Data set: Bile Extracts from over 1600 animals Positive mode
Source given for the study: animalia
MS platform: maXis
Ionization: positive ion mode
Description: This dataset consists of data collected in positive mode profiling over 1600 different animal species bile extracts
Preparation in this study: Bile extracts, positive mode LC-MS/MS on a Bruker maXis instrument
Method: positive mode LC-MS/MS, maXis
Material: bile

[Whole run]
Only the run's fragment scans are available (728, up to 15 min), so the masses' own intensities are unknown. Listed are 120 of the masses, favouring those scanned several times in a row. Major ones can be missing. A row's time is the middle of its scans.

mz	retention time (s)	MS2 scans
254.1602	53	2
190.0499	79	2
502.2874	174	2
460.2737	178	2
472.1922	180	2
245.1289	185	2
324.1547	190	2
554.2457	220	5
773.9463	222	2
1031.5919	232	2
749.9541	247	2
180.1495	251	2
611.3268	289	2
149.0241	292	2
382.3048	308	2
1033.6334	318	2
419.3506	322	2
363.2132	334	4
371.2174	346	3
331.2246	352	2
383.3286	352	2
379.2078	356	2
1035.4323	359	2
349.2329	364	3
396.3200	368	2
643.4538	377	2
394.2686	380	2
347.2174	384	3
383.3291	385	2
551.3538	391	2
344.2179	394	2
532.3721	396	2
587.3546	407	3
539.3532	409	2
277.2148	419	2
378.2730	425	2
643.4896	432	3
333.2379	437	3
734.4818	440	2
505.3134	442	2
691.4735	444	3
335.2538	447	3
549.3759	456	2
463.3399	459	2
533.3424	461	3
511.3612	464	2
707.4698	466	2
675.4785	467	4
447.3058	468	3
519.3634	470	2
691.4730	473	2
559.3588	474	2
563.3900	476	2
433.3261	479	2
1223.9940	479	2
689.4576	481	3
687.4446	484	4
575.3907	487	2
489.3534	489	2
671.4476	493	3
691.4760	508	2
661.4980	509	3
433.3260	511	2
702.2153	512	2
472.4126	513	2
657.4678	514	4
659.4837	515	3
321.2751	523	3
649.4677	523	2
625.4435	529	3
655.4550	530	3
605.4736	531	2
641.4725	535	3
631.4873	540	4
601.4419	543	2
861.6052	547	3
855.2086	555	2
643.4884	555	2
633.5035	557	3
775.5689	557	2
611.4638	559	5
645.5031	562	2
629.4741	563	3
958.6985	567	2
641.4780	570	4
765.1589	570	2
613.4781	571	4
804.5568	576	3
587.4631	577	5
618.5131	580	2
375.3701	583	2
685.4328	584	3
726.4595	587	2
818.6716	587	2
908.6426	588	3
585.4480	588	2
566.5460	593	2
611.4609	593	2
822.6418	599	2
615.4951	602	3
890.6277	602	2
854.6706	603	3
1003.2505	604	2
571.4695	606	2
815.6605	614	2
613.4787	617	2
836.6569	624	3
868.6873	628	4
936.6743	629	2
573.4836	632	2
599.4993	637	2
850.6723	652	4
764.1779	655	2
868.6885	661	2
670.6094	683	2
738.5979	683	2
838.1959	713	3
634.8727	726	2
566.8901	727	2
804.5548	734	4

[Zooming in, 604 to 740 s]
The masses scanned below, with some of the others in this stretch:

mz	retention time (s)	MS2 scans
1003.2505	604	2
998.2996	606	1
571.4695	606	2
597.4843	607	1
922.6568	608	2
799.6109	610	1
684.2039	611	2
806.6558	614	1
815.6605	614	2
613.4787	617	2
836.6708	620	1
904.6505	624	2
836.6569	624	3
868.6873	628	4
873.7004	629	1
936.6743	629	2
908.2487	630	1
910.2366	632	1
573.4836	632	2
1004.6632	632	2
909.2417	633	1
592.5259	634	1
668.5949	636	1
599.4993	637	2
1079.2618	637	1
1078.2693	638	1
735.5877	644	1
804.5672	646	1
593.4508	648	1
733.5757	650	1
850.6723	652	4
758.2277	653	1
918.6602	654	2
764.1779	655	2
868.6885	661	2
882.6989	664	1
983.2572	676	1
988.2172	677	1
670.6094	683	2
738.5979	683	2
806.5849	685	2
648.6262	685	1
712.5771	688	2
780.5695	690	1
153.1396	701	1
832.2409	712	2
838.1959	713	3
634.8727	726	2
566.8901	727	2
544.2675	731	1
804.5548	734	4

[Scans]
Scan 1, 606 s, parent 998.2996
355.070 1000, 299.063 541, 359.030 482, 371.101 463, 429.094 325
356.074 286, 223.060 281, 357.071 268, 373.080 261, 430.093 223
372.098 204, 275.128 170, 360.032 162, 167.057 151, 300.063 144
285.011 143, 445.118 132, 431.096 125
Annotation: Likely siloxane background ion.

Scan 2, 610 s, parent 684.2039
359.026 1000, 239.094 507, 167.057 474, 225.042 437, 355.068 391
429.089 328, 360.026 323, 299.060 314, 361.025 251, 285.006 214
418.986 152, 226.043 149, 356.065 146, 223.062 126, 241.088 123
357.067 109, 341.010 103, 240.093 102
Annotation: Likely siloxane background ion.

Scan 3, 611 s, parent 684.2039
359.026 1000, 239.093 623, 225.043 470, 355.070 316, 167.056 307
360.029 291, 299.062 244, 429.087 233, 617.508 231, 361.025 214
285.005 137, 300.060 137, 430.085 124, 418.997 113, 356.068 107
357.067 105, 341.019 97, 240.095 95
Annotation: Likely siloxane background ion.

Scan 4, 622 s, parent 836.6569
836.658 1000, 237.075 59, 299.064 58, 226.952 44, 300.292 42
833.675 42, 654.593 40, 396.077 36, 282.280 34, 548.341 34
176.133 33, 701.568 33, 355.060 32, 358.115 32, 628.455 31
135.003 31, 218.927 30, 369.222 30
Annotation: Ion formula probably C47H91NNaO9+. This ion alone may not settle the call.

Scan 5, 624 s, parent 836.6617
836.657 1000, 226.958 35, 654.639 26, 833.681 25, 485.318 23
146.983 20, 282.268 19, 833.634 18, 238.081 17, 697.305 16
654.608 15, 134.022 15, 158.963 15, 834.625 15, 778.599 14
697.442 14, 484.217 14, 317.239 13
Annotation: Ion formula probably C47H91NNaO9+. This ion alone may not settle the call.

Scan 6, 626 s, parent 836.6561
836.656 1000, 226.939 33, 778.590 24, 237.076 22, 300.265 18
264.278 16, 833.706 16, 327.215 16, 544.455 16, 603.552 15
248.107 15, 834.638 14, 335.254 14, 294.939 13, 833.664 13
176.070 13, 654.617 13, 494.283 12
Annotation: Ion formula probably C47H91NNaO9+. This ion alone may not settle the call.

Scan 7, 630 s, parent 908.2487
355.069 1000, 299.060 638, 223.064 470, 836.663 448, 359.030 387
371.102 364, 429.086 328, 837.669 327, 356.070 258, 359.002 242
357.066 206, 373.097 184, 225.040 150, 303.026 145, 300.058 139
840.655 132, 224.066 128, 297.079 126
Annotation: Likely siloxane background ion.

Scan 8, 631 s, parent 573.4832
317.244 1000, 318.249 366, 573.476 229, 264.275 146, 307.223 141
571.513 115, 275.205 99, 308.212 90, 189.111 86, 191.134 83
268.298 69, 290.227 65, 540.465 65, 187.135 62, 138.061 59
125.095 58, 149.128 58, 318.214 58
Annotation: Ion formula probably C35H66NaO4+. This scan alone may not settle the call.
Peaks: 317.244 = C19H34NaO2+; 307.223 = C17H32NaO3+; 189.111 = C9H17O4+

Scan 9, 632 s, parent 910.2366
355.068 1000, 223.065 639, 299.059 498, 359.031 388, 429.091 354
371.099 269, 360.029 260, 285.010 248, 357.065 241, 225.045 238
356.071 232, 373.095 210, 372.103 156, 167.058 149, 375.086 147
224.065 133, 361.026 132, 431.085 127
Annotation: Likely siloxane background ion.

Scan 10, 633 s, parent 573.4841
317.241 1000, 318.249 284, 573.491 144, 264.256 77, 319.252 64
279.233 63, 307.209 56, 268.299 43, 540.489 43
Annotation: Ion formula probably C35H66NaO4+. This scan alone may not settle the call. Much of the strong signal is not assigned to this ion.

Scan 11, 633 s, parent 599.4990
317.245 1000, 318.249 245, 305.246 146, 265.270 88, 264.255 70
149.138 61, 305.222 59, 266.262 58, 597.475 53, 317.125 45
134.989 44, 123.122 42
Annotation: C37H68NaO4+; most likely C37H68O4 as [M+Na]+. No structure assigned.
Peaks: 317.245 = C19H34NaO2+; 305.246 = C18H34NaO2+
Ranked candidates for C37H68O4 [M+Na]+: 8-[(Z)-octadec-9-enoyl]oxynonadec-9-enoic acid, CCCCCCCCC=CCCCCCCCC(=O)OC(C=CCCCCCCCCC)CCCCCCC(=O)O: 0.19; methyl (Z,12R)-12-[(Z)-octadec-9-enoyl]oxyoctadec-9-enoate, CCCCCCCCC=CCCCCCCCC(=O)OC(CC=CCCCCCCCC(=O)OC)CCCCCC: 0.09; 9-[(9Z,12Z)-nonadeca-9,12-dienoyl]oxyoctadecanoic acid, CCCCCCC=CCC=CCCCCCCCC(=O)OC(CCCCCCCCC)CCCCCCCC(=O)O: 0.05; something else: 0.67

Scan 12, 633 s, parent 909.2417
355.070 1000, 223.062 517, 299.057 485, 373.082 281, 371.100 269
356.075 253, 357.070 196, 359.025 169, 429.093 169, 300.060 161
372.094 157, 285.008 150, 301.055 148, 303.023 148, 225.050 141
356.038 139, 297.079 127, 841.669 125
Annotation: Likely siloxane background ion.

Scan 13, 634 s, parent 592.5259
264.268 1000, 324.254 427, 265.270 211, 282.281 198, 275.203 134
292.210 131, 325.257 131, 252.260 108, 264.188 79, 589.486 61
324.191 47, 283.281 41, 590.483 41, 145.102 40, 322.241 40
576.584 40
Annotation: A weak lead: Cer 37:3;O3, C37H69NO4, [M+H]+.
Peaks: 324.254 = C19H34NO3+; 282.281 = C18H36NO+; 264.268 = C18H34N+; 145.102 = C11H13+

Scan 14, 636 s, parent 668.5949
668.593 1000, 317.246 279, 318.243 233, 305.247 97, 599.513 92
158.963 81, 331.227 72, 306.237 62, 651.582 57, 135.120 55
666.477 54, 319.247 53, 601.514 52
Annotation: Probably Cer 42:3;O2, C42H79NO3, as [M+Na]+. This ion alone may not settle the call.
Peaks: 668.593 = C42H79NNaO3+ precursor; 318.243 = C20H32NO2+

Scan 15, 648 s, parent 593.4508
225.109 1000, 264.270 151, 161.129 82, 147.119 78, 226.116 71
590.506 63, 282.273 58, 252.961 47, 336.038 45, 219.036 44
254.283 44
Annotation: Ion formula probably C37H62NaO4+. This scan alone may not settle the call.
Peaks: 225.109 = C10H18NaO4+
Ranked candidates for C37H62O4 [M+Na]+: CC(C)CCCC(C)C1CCC2C3CC=C4CC(OC(=O)CCCCCCCCC(=O)O)CCC4(C)C3CCC12C: 0.21; CCC(C)C(=O)OCCCCC(=O)OC1CCC2(C)C(=CCC3C2CCC2(C)C(C(C)CCCC(C)C)CCC32)C1: 0.05; CCCCCCOC(=O)CCC(=O)OC1CCC2(C)C(=CCC3C2CCC2(C)C(C(C)CCCC(C)C)CCC32)C1: 0.03; something else: 0.71

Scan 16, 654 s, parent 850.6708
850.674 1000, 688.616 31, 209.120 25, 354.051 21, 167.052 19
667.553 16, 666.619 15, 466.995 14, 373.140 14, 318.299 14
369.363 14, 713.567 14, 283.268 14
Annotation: A weak lead: PC O-42:5, C50H92NO7P, [M+H]+. This scan alone may not settle the call.
Peaks: 850.674 = C50H93NO7P+ precursor; 666.619 = C45H80NO2+ loss of C5H13O5P; 373.140 = C17H26O7P+; 318.299 = C18H40NO3+; 209.120 = C15H15N+•

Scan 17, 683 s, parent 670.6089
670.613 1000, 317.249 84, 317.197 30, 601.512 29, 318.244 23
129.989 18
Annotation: Composition C42H81NNaO3+; not identified further. This ion alone may not settle the call.

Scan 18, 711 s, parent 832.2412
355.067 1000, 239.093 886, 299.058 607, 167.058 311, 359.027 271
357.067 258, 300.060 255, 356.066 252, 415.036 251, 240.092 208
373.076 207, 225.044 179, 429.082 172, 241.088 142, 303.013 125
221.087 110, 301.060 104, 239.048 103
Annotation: Likely siloxane background ion.

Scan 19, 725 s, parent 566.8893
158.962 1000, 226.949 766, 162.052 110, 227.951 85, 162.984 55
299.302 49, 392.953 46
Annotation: Likely salt cluster ion.

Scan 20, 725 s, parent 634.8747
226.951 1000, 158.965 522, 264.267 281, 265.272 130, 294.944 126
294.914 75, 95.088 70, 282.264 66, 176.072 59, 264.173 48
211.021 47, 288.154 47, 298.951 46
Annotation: Likely salt cluster ion. This scan alone may not settle the call.

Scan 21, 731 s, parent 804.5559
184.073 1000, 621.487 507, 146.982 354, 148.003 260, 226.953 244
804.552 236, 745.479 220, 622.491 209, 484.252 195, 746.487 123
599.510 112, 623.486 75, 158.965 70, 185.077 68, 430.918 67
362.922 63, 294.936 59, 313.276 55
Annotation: Probably PC 38:7, C46H78NO8P, as [M+H]+.
Peaks: 804.552 = C46H79NO8P+ precursor; 746.487 = C43H71O8P+•; 745.479 = C43H70O8P+ loss of C3H9N; 313.276 = C19H37O3+; 184.073 = C5H15NO4P+

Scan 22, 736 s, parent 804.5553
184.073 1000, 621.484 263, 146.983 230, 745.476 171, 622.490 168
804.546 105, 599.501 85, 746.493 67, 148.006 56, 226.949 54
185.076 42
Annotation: Composition C44H80NNaO8P+; not identified further. Class: Glycerophospholipids.
Peaks: 804.546 = C44H80NNaO8P+ precursor; 745.476 = C41H71NaO8P+ loss of C3H9N

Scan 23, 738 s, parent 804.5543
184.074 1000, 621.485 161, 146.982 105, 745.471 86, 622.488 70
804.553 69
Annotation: Lipid PC 38:7 (C46H78NO8P, [M+H]+); chains and positions are not fixed.
Peaks: 804.553 = C46H79NO8P+ precursor; 184.074 = C5H15NO4P+

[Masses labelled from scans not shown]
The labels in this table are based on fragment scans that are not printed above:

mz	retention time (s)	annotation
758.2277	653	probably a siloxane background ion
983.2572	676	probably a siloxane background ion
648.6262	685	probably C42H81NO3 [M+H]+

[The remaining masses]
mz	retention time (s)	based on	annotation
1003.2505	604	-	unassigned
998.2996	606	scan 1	probably a siloxane background ion
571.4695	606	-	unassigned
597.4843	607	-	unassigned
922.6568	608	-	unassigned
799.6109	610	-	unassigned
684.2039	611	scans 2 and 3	probably a siloxane background ion
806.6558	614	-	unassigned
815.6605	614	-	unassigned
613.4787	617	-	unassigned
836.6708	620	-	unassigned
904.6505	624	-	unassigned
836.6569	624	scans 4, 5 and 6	tentatively C47H91NNaO9+
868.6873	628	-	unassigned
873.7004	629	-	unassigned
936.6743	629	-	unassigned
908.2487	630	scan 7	probably a siloxane background ion
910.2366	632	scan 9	probably a siloxane background ion
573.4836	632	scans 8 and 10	tentatively C35H66NaO4+
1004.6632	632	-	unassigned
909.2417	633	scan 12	probably a siloxane background ion
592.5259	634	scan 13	tentatively Cer 37:3;O3, C37H69NO4 [M+H]+
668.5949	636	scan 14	likely Cer 42:3;O2, C42H79NO3 [M+Na]+
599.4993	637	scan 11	probably C37H68O4 [M+Na]+
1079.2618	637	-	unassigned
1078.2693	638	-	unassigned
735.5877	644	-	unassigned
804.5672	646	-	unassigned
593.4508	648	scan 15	tentatively C37H62NaO4+
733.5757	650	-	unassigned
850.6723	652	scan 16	tentatively PC O-42:5, C50H92NO7P [M+H]+
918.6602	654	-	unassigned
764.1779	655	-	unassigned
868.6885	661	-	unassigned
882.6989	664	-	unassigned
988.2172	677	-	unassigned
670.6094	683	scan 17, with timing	probably [M+Na]+ of the molecule that gives 648.6262 (C42H81NO3)
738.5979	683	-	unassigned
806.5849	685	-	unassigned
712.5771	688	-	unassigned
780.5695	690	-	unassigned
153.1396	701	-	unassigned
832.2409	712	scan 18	probably a siloxane background ion
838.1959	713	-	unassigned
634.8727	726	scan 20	probably a salt cluster ion
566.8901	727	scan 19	probably a salt cluster ion
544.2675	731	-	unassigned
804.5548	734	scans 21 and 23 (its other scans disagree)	likely PC 38:7, C46H78NO8P [M+H]+

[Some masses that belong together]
- At 685 s, 2 masses probably come from one molecule, C42H81NO3: 648.6262 [M+H]+ and 670.6094 [M+Na]+.